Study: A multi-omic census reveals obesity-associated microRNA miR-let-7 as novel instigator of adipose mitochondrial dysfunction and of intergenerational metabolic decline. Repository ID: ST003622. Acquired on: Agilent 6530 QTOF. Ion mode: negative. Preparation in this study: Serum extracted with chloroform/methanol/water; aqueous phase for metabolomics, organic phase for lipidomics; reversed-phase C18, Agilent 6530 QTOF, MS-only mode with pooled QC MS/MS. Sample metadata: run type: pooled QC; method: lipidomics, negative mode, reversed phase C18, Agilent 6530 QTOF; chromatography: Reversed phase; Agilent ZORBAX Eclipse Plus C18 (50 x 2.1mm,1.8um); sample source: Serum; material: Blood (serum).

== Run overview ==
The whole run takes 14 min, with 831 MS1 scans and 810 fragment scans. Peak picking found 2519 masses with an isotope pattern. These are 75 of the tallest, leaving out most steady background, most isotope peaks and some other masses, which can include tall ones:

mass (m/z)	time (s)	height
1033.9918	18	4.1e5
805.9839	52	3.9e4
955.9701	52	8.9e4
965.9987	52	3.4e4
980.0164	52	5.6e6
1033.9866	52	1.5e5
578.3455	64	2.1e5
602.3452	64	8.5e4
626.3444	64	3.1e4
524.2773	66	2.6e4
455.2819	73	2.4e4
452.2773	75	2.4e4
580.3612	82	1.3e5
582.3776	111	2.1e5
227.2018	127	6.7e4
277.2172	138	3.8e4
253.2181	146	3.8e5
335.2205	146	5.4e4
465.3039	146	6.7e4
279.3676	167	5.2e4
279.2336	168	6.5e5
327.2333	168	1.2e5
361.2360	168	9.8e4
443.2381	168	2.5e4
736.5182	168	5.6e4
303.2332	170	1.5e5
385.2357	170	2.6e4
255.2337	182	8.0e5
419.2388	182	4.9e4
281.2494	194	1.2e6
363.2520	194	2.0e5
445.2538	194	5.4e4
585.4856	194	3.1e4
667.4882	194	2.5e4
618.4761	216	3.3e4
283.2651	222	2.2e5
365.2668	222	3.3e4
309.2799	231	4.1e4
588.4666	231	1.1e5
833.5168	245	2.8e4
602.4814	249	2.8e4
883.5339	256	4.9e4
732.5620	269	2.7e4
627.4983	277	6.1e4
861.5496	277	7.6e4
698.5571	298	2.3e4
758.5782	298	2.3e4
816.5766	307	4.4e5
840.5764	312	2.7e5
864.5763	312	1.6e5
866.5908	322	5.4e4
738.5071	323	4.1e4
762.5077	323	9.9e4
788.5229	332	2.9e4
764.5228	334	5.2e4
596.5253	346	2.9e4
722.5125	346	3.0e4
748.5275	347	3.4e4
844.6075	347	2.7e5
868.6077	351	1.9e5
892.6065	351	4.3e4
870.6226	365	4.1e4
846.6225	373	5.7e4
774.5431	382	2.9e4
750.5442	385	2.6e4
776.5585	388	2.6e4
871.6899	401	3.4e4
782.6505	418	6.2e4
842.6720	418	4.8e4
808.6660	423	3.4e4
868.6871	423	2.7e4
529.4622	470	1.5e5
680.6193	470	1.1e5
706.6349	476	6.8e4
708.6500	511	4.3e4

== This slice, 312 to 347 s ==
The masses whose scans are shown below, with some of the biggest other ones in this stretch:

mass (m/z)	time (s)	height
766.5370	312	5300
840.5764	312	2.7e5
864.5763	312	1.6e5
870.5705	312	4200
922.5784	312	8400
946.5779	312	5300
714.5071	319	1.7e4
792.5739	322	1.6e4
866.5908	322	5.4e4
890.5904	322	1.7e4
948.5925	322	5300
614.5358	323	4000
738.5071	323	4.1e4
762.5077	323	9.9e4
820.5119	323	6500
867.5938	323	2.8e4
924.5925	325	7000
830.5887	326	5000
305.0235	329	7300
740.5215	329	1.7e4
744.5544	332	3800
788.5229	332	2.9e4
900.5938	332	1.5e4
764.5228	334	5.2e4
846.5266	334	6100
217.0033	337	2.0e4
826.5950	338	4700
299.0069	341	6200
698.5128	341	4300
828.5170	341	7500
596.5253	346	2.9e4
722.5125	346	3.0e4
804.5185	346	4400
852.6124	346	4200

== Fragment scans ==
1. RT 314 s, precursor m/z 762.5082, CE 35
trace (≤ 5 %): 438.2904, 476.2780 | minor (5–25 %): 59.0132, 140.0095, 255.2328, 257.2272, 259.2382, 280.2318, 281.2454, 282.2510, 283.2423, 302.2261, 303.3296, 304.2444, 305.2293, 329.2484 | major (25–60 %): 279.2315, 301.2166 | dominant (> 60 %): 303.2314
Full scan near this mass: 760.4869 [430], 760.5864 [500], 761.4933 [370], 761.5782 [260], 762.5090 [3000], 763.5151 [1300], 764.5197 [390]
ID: Level 3: PE 18:2_20:4 | C43H74NO8P | [M-H]-.
Peak formulas, by exact mass:
- 59.0132 C2H3O2-
- 255.2328 C16H31O2-
- 257.2272 C19H29-
- 283.2423 C21H31-
- 301.2166 C20H29O2-
- 303.2314 C20H31O2-
- 329.2484 C22H33O2-
- 476.2780 C23H43NO7P-

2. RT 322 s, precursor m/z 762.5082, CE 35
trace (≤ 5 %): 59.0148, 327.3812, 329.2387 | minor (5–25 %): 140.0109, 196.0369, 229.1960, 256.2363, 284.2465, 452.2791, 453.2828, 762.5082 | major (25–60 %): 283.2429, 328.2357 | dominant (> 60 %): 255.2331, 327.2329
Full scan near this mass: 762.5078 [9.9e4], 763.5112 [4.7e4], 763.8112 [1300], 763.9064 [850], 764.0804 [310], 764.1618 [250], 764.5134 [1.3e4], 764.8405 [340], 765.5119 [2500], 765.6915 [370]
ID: PE 16:0_22:6, C43H74NO8P, [M-H]-; phosphatidylethanolamine by its class-specific fragments.
Peak formulas, by exact mass:
- 140.0109 C2H7NO4P-
- 229.1960 C17H25-
- 255.2331 C16H31O2-
- 283.2429 C21H31-
- 327.2329 C22H31O2-
- 762.5082 C43H73NO8P- (precursor)

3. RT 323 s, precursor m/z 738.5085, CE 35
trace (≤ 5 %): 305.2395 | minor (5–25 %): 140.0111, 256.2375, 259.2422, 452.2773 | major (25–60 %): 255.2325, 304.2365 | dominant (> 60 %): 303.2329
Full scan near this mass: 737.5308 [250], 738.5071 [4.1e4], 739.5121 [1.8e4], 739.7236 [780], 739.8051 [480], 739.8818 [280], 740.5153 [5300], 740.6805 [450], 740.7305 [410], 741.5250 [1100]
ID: Level 3: PE 16:0_20:4 | C41H74NO8P | [M-H]-.
Peak formulas, by exact mass:
- 140.0111 C2H7NO4P-
- 255.2325 C16H31O2-
- 259.2422 C19H31-
- 303.2329 C20H31O2-
- 452.2773 C21H43NO7P-

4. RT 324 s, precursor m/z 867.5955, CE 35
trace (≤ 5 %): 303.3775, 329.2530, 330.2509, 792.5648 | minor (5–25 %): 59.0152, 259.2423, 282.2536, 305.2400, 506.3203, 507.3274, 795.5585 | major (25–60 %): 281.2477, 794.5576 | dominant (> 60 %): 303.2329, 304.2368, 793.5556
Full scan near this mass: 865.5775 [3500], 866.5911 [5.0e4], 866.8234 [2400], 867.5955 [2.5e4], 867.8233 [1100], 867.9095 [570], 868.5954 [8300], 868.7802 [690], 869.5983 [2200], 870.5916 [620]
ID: Composition C48H85NO10P-; not identified further. The selected precursor is its M+1 isotope peak.

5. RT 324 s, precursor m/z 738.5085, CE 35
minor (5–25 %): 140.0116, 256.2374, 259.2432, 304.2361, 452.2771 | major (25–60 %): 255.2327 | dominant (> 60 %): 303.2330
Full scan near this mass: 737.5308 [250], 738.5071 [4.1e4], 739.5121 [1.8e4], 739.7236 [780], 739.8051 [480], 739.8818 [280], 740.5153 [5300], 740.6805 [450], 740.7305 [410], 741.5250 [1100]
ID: Fragments are those of a phosphatidylethanolamine. Mass fits PE 16:0_20:4, C41H74NO8P, as [M-H]-.
Peak formulas, by exact mass:
- 140.0116 C2H7NO4P-
- 255.2327 C16H31O2-
- 259.2432 C19H31-
- 303.2330 C20H31O2-
- 452.2771 C21H43NO7P-

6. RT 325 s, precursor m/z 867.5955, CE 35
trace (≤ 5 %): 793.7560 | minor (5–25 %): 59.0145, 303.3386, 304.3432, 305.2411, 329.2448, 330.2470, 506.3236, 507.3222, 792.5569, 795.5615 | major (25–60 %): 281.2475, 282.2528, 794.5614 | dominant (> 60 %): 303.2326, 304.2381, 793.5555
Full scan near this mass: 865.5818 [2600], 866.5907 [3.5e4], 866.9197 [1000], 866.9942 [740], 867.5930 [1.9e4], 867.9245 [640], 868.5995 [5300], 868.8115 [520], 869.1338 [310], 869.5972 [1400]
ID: Composition C48H85NO10P-; not identified further. The selected precursor is its M+1 isotope peak.

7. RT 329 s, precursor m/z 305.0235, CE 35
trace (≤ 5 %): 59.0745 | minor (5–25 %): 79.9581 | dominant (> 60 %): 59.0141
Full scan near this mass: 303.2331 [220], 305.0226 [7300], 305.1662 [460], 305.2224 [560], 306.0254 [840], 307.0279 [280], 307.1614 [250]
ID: Probably not a sample metabolite as such: salt cluster ion, C8H12O8Na3-.

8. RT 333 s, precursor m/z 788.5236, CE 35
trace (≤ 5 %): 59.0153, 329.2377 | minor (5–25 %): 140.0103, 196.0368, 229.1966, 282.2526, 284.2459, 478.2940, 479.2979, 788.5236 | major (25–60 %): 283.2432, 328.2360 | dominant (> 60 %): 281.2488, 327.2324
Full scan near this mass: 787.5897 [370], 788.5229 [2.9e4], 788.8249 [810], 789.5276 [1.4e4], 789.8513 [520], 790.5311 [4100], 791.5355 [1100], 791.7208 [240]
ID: Level 3: PE 18:1_22:6 | C45H76NO8P | [M-H]-.
Peak formulas, by exact mass:
- 229.1966 C17H25-
- 281.2488 C18H33O2-
- 283.2432 C21H31-
- 327.2324 C22H31O2-
- 788.5236 C45H75NO8P- (precursor)

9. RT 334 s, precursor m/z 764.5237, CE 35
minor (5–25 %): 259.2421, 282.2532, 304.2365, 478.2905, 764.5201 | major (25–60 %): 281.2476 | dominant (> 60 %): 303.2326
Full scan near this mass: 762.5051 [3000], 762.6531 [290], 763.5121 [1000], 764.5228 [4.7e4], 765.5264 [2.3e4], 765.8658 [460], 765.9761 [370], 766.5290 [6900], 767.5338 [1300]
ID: [M-H]- of PE 18:1_20:4, C43H76NO8P (rule-based lipid annotation).
Peak formulas, by exact mass:
- 259.2421 C19H31-
- 281.2476 C18H33O2-
- 303.2326 C20H31O2-
- 764.5201 C43H75NO8P- (precursor)

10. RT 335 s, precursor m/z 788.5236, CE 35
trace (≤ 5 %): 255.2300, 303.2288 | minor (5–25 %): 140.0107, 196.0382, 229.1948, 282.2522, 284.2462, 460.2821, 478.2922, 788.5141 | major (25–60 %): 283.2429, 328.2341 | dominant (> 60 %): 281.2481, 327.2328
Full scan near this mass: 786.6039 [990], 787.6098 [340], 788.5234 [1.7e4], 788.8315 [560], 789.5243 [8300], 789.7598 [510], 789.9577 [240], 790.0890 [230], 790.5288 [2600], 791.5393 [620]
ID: PE 18:1_22:6, C45H76NO8P, [M-H]-; phosphatidylethanolamine by its class-specific fragments.
Peak formulas, by exact mass:
- 140.0107 C6H4O4-•
- 196.0382 C5H11NO5P-
- 281.2481 C18H33O2-
- 283.2429 C21H31-
- 327.2328 C22H31O2-
- 460.2821 C23H43NO6P-
- 478.2922 C23H45NO7P-
- 788.5141 C45H75NO8P- (precursor)

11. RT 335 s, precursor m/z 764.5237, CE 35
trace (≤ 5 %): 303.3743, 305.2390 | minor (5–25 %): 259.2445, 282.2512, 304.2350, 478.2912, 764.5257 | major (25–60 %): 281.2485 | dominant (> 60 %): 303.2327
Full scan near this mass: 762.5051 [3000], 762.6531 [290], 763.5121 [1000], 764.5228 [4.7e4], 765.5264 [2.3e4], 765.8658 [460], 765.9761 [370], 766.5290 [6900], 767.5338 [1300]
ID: Lipid: PE 18:1_20:4 (C43H76NO8P, [M-H]-). Chain lengths come from the fragments; sn-positions and double-bond positions are open.
Peak formulas, by exact mass:
- 281.2485 C18H33O2-
- 303.2327 C20H31O2-
- 764.5257 C43H75NO8P- (precursor)

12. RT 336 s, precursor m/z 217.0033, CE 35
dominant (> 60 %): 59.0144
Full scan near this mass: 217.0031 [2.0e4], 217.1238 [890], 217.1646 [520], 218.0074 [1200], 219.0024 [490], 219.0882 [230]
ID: Fragments with one fitting formula: 59.0144 C2H3O2-. Formula candidates: C5H5N4O4S- 0.46.

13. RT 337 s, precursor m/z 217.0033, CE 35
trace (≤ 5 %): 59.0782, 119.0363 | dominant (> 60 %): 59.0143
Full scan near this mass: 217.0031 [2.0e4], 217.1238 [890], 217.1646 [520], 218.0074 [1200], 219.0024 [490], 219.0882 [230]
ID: Fragments with one fitting formula: 59.0143 C2H3O2-. Formula candidates: C5H5N4O4S- 0.47.

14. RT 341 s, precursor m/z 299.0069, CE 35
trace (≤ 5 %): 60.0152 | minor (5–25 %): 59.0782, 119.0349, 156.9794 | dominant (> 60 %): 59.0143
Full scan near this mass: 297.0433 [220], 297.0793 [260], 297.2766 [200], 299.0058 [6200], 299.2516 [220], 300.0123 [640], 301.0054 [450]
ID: Composition C22H4P-; not identified further. May be an in-source fragment. Some main peaks are unassigned, so the spectrum may be mixed.

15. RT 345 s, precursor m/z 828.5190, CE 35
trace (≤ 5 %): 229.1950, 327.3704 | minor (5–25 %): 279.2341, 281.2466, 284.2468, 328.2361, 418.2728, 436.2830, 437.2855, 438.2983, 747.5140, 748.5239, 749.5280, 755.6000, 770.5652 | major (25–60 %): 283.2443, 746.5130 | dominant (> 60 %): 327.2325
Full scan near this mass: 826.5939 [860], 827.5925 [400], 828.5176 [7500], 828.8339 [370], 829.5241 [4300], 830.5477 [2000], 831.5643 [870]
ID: A weak lead: PE 42:9;O, C47H76NO9P, [M-H]-.
Peak formulas, by exact mass:
- 229.1950 C17H25-
- 279.2341 C18H31O2-
- 283.2443 C21H31-
- 327.2325 C22H31O2-
- 418.2728 C21H41NO5P-
- 436.2830 C21H43NO6P-
- 438.2983 C21H45NO6P-
- 746.5130 C43H73NO7P- loss of C4H2O2

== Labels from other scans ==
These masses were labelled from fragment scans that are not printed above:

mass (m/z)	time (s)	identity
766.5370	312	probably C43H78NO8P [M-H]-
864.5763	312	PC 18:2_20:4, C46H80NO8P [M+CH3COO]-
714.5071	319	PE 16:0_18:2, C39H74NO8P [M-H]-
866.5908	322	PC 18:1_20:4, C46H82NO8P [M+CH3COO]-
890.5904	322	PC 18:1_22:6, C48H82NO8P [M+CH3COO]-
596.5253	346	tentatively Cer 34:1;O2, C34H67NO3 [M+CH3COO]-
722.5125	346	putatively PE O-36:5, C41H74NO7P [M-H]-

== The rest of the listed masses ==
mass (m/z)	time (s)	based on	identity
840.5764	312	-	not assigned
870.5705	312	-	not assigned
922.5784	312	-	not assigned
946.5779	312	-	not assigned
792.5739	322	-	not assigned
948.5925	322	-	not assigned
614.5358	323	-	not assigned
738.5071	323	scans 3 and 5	PE 16:0_20:4, C41H74NO8P [M-H]-
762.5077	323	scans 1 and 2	PE 18:2_20:4, C43H74NO8P [M-H]-
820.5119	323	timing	probably [M-H+CH3COONa]- of the molecule that gives 738.5071 (PE 16:0_20:4)
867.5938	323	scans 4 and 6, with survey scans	probably an isotope peak of 866.5908
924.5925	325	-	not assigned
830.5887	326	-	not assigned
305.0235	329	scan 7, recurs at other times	probably a salt cluster ion (perhaps background, or a peak's tail)
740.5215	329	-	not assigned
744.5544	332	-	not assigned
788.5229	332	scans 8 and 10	PE 18:1_22:6, C45H76NO8P [M-H]-
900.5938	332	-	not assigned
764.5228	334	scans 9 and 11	PE 18:1_20:4, C43H76NO8P [M-H]-
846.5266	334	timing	probably [M-H+CH3COONa]- of the molecule that gives 764.5228 (PE 18:1_20:4)
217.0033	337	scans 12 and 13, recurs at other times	not assigned (perhaps background, or a peak's tail)
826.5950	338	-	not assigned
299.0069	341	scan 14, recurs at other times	probably C22H4P- (the spectrum may be mixed) (perhaps background, or a peak's tail)
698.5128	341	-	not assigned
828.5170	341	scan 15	tentatively PE 42:9;O, C47H76NO9P [M-H]-
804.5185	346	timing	probably [M-H+CH3COONa]- of the molecule that gives 722.5125 (putatively PE O-36:5)
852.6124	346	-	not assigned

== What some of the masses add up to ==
- At 323 s, 2 masses probably come from one molecule, PE 16:0_20:4 (C41H74NO8P): 738.5071 [M-H]- and 820.5119 [M-H+CH3COONa]-.
- At 334 s, 2 masses probably come from one molecule, PE 18:1_20:4 (C43H76NO8P): 764.5228 [M-H]- and 846.5266 [M-H+CH3COONa]-.
- At 346 s, 2 masses probably come from one molecule, putatively PE O-36:5 (C41H74NO7P): 722.5125 [M-H]- and 804.5185 [M-H+CH3COONa]-.